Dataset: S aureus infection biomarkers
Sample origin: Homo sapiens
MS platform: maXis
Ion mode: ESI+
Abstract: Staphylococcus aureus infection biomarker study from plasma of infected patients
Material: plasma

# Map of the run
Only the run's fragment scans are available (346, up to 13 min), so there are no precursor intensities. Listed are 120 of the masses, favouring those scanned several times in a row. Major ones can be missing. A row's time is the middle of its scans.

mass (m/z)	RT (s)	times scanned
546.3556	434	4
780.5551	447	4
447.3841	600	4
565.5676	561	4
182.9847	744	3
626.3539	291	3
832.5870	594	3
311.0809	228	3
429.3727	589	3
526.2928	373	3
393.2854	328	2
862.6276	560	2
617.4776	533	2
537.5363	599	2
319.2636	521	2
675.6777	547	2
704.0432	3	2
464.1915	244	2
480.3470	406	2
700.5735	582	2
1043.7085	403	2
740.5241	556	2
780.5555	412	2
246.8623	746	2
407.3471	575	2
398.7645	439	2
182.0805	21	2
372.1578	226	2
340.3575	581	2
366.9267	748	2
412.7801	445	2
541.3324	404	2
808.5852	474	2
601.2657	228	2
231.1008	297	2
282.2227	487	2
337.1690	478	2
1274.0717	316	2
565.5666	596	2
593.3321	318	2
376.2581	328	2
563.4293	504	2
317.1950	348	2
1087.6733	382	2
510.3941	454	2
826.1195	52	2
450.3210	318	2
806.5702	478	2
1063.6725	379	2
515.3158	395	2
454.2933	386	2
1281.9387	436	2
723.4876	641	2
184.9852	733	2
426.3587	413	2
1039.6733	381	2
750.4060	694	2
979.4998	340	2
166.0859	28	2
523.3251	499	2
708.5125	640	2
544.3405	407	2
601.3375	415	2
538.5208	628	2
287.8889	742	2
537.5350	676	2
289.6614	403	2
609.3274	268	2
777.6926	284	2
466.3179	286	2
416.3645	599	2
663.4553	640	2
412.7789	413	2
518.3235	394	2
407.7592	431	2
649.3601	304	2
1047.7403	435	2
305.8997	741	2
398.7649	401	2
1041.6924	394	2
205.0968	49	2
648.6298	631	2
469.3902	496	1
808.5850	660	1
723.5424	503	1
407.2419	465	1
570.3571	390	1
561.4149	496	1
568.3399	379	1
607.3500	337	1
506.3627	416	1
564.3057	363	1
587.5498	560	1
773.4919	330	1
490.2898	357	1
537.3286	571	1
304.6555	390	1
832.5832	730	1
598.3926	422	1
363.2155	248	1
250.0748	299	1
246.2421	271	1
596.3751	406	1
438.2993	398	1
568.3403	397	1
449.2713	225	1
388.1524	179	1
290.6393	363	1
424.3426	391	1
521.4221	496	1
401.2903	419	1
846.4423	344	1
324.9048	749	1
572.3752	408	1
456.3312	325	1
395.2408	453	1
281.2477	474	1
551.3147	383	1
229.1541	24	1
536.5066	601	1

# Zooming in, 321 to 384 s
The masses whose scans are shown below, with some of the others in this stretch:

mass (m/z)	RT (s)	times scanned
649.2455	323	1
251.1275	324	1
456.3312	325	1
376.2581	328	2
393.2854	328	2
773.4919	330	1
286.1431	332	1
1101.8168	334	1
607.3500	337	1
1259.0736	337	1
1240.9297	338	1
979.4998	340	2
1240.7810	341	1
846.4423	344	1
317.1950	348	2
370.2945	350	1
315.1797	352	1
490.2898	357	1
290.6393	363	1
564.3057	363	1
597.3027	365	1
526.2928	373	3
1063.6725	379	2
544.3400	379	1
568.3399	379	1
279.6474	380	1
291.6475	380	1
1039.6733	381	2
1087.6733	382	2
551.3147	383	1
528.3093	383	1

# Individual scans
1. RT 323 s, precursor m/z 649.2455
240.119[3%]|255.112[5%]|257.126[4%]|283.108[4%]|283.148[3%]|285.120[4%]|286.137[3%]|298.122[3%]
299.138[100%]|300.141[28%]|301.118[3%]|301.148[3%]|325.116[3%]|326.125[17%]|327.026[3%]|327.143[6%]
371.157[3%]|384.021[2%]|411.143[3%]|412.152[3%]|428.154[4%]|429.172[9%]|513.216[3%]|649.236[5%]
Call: Candidate ion formulas, none certain: C27H41N2O16+ 0.12.

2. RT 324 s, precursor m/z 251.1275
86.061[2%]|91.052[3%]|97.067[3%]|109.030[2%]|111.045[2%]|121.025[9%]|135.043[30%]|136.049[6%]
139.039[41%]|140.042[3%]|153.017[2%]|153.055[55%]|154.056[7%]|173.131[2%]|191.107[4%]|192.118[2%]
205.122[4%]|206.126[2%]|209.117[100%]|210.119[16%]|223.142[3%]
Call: Ion C14H19O4+, likely [M+H]+ of C14H18O4; structure open.
Fragment ions: 135.043 C8H7O2+; 139.039 C7H7O3+; 153.055 C8H9O3+; 191.107 C12H15O2+; 209.117 C12H17O3+

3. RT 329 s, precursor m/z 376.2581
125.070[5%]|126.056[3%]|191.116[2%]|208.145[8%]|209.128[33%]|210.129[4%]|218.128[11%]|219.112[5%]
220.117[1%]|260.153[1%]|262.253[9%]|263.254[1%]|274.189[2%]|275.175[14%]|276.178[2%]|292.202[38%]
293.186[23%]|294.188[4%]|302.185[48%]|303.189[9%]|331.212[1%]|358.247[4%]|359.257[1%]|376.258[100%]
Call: [M+H]+ of C21H33N3O3, probably CC(C)(C)C(=O)Nc1cc(NC(=O)C(C)(C)C)cc(NC(=O)C(C)(C)C)c1. Class: Benzene and substituted derivatives.
Fragment ions: 125.070 C6H9N2O+; 126.056 C6H8NO2+; 191.116 C11H15N2O+; 208.145 C11H18N3O+; 209.128 C11H17N2O2+; 218.128 C12H16N3O+; 219.112 C12H15N2O2+; 262.253 C18H32N+; 275.175 C16H23N2O2+ from *c1cc(NC(=O)C(C)(C)C)cc(NC(=O)C(C)(C)C)c1; 292.202 C16H26N3O2+ from *Nc1cc(NC(=O)C(C)(C)C)cc(NC(=O)C(C)(C)C)c1; 293.186 C16H25N2O3+; 302.185 C17H24N3O2+; 358.247 C21H32N3O2+; 376.258 precursor
Ranked candidates for C21H33N3O3 [M+H]+: CC(C)(C)C(=O)Nc1cc(NC(=O)C(C)(C)C)cc(NC(=O)C(C)(C)C)c1: 0.70; something else: 0.30

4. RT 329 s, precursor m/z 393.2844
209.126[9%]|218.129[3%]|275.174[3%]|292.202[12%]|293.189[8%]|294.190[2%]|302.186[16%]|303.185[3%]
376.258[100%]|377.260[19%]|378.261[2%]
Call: Elutes with scan 3, and the two masses fit one molecule, C21H33N3O3, as [M+H]+ there and [M+NH4]+ here. Tentatively CC(C)(C)C(=O)Nc1cc(NC(=O)C(C)(C)C)cc(NC(=O)C(C)(C)C)c1 (C21H33N3O3, [M+NH4]+). Class: Benzene and substituted derivatives.
Fragment ions: 209.126 C11H17N2O2+; 292.202 C16H26N3O2+; 376.258 C21H34N3O3+
Ranked candidates for C21H33N3O3 [M+NH4]+: CC(C)(C)C(=O)Nc1cc(NC(=O)C(C)(C)C)cc(NC(=O)C(C)(C)C)c1: 0.67; N-[3,5-bis(2-methylbutanoylamino)phenyl]-2-methylbutanamide, CCC(C)C(=O)Nc1cc(NC(=O)C(C)CC)cc(NC(=O)C(C)CC)c1: 0.05; something else: 0.28

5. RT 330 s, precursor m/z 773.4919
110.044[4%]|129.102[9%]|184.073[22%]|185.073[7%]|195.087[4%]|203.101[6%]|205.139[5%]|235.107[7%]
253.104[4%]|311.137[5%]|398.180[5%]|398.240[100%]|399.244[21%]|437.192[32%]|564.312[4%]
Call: Appears at about the same time as scan 3, and the two masses fit one molecule, C21H33N3O3, as [M+H]+ there and [2M+Na]+ here. Tentatively CC(C)(C)C(=O)Nc1cc(NC(=O)C(C)(C)C)cc(NC(=O)C(C)(C)C)c1 (C21H33N3O3, [2M+Na]+). Class: Benzene and substituted derivatives. This ion alone may not settle the call.
Fragment ions: 129.102 C6H13N2O+; 205.139 C6H17N6O2+

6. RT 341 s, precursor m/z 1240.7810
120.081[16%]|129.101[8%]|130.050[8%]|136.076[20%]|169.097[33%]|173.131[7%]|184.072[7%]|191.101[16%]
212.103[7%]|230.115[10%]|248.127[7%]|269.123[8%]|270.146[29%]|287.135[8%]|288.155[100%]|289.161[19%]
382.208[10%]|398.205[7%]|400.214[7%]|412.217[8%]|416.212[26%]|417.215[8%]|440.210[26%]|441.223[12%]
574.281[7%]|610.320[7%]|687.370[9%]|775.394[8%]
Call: Unassigned.

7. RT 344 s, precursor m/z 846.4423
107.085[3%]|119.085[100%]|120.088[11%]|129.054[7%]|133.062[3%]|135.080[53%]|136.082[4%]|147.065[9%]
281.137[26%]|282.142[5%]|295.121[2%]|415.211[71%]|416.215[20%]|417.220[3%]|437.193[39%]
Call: Tentative composition C48H64NO12+. This ion alone may not settle the call.
Fragment ions: 119.085 C9H11+; 129.054 C6H9O3+; 135.080 C9H11O+; 147.065 C6H11O4+; 281.137 C15H21O5+; 415.211 C24H31O6+

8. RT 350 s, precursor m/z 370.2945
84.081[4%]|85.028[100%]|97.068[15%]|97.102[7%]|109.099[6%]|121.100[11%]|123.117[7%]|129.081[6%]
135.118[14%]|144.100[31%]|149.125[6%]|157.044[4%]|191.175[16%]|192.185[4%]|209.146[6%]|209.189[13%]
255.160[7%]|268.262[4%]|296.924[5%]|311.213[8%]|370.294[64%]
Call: Tentatively the lipid CAR 14:1 (C21H40NO4, [M]+).
Fragment ions: 84.081 C5H10N+; 85.028 C4H5O2+; 97.102 C7H13+; 121.100 C9H13+; 123.117 C9H15+; 135.118 C10H15+; 209.189 C14H25O+; 255.160 C14H23O4+; 268.262 C17H34NO+; 370.294 precursor

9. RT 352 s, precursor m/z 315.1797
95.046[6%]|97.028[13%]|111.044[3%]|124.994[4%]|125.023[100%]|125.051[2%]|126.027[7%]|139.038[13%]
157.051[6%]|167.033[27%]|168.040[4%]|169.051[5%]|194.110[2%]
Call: Tentative composition C16H27O6+.
Fragment ions: 97.028 C5H5O2+; 125.023 C6H5O3+; 139.038 C7H7O3+; 157.051 C7H9O4+; 167.033 C8H7O4+; 169.051 C8H9O4+

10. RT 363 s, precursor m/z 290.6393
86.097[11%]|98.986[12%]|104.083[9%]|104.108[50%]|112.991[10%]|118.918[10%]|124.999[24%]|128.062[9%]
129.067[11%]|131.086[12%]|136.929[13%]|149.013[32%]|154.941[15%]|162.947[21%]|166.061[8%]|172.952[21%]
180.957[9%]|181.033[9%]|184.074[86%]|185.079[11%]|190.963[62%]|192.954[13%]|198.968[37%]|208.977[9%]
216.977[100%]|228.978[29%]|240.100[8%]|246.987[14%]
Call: Fragments with one fitting formula: 86.097 C5H12N+.

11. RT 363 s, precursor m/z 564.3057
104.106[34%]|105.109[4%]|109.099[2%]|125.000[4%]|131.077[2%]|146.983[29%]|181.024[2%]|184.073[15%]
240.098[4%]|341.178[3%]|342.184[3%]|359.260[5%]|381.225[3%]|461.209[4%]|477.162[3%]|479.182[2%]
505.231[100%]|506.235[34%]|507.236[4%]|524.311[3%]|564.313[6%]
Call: Probably LPC 20:5, C28H48NO7P, as [M+Na]+.
Fragment ions: 104.106 C5H14NO+; 359.260 C23H35O3+; 505.231 C25H39NaO7P+

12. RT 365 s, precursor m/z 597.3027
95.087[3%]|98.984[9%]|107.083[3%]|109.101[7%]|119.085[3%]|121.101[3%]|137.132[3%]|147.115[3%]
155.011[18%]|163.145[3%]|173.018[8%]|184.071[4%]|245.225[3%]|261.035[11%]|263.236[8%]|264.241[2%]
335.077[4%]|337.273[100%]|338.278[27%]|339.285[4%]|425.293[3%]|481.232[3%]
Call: Tentatively the lipid LPI 18:2 (C27H49O12P, [M+H]+).
Fragment ions: 98.984 H4O4P+; 109.101 C8H13+; 263.236 C18H31O+; 337.273 C21H37O3+

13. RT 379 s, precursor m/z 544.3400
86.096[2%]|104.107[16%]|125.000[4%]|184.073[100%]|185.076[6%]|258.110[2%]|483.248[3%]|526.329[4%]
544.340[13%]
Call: Fragments are those of a lysophosphatidylcholine. Mass fits LPC 20:4, C28H50NO7P, as [M+H]+. The chain is known only by its carbons and double bonds.
Fragment ions: 104.107 C5H14NO+; 125.000 C2H6O4P+; 544.340 precursor

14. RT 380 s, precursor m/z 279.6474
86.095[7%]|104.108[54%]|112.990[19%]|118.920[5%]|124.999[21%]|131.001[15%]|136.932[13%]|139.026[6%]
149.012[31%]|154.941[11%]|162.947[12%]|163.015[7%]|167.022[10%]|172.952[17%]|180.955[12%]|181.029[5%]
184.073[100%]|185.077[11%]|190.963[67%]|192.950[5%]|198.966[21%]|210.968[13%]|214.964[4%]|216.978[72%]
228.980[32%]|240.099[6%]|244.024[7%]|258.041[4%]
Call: No confident match or formula.

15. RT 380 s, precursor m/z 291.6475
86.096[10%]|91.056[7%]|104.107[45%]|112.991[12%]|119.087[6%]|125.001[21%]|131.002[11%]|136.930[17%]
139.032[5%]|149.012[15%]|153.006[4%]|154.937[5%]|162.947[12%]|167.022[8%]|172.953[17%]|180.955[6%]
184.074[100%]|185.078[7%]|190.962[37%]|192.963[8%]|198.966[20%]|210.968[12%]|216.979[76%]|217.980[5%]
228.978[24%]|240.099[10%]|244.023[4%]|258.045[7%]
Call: Fragments with one fitting formula: 86.096 C5H12N+.

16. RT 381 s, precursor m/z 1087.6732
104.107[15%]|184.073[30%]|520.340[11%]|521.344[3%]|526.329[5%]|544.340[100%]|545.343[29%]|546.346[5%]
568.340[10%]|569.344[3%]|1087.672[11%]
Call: Appears at about the same time as scan 13, and the two masses fit one molecule, C28H50NO7P, as [M+H]+ there and [2M+H]+ here. That would make the ion C56H101N2O14P2+.

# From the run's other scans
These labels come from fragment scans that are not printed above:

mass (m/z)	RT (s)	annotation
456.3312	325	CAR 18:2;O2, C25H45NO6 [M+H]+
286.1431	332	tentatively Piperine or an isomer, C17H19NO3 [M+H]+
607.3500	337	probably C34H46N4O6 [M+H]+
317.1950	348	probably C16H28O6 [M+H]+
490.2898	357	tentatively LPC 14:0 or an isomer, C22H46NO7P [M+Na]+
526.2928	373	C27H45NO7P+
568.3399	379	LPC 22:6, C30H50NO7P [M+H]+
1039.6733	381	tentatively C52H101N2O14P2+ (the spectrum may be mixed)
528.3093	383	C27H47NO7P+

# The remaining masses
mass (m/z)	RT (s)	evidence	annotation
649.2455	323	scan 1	not assigned
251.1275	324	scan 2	probably C14H18O4 [M+H]+
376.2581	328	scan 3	likely CC(C)(C)C(=O)Nc1cc(NC(=O)C(C)(C)C)cc(NC(=O)C(C)(C)C)c1, C21H33N3O3 [M+H]+, usually a lab contaminant
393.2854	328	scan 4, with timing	probably [M+NH4]+ of the molecule that gives 376.2581 (C21H33N3O3), usually a lab contaminant
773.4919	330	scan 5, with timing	probably [2M+Na]+ of the molecule that gives 376.2581 (C21H33N3O3), usually a lab contaminant
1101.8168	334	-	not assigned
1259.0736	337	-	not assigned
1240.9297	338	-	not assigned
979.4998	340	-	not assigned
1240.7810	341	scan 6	not assigned
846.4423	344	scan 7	tentatively C48H64NO12+
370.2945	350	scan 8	tentatively CAR 14:1, C21H40NO4 [M]+
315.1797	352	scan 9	tentatively C16H27O6+
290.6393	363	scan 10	not assigned
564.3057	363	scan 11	likely LPC 20:5, C28H48NO7P [M+Na]+
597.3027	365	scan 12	tentatively LPI 18:2, C27H49O12P [M+H]+
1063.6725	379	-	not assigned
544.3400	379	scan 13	LPC 20:4, C28H50NO7P [M+H]+
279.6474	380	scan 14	not assigned
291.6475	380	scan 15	not assigned
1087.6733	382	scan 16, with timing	probably [2M+H]+ of the molecule that gives 544.3400 (LPC 20:4)
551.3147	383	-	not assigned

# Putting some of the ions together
- At 328 s, 3 masses probably come from one molecule, likely CC(C)(C)C(=O)Nc1cc(NC(=O)C(C)(C)C)cc(NC(=O)C(C)(C)C)c1 (C21H33N3O3), usually a lab contaminant: 376.2581 [M+H]+, 393.2854 [M+NH4]+ and 773.4919 [2M+Na]+.
- At 379 s, 2 masses probably come from one molecule, LPC 20:4 (C28H50NO7P): 544.3400 [M+H]+ and 1087.6733 [2M+H]+.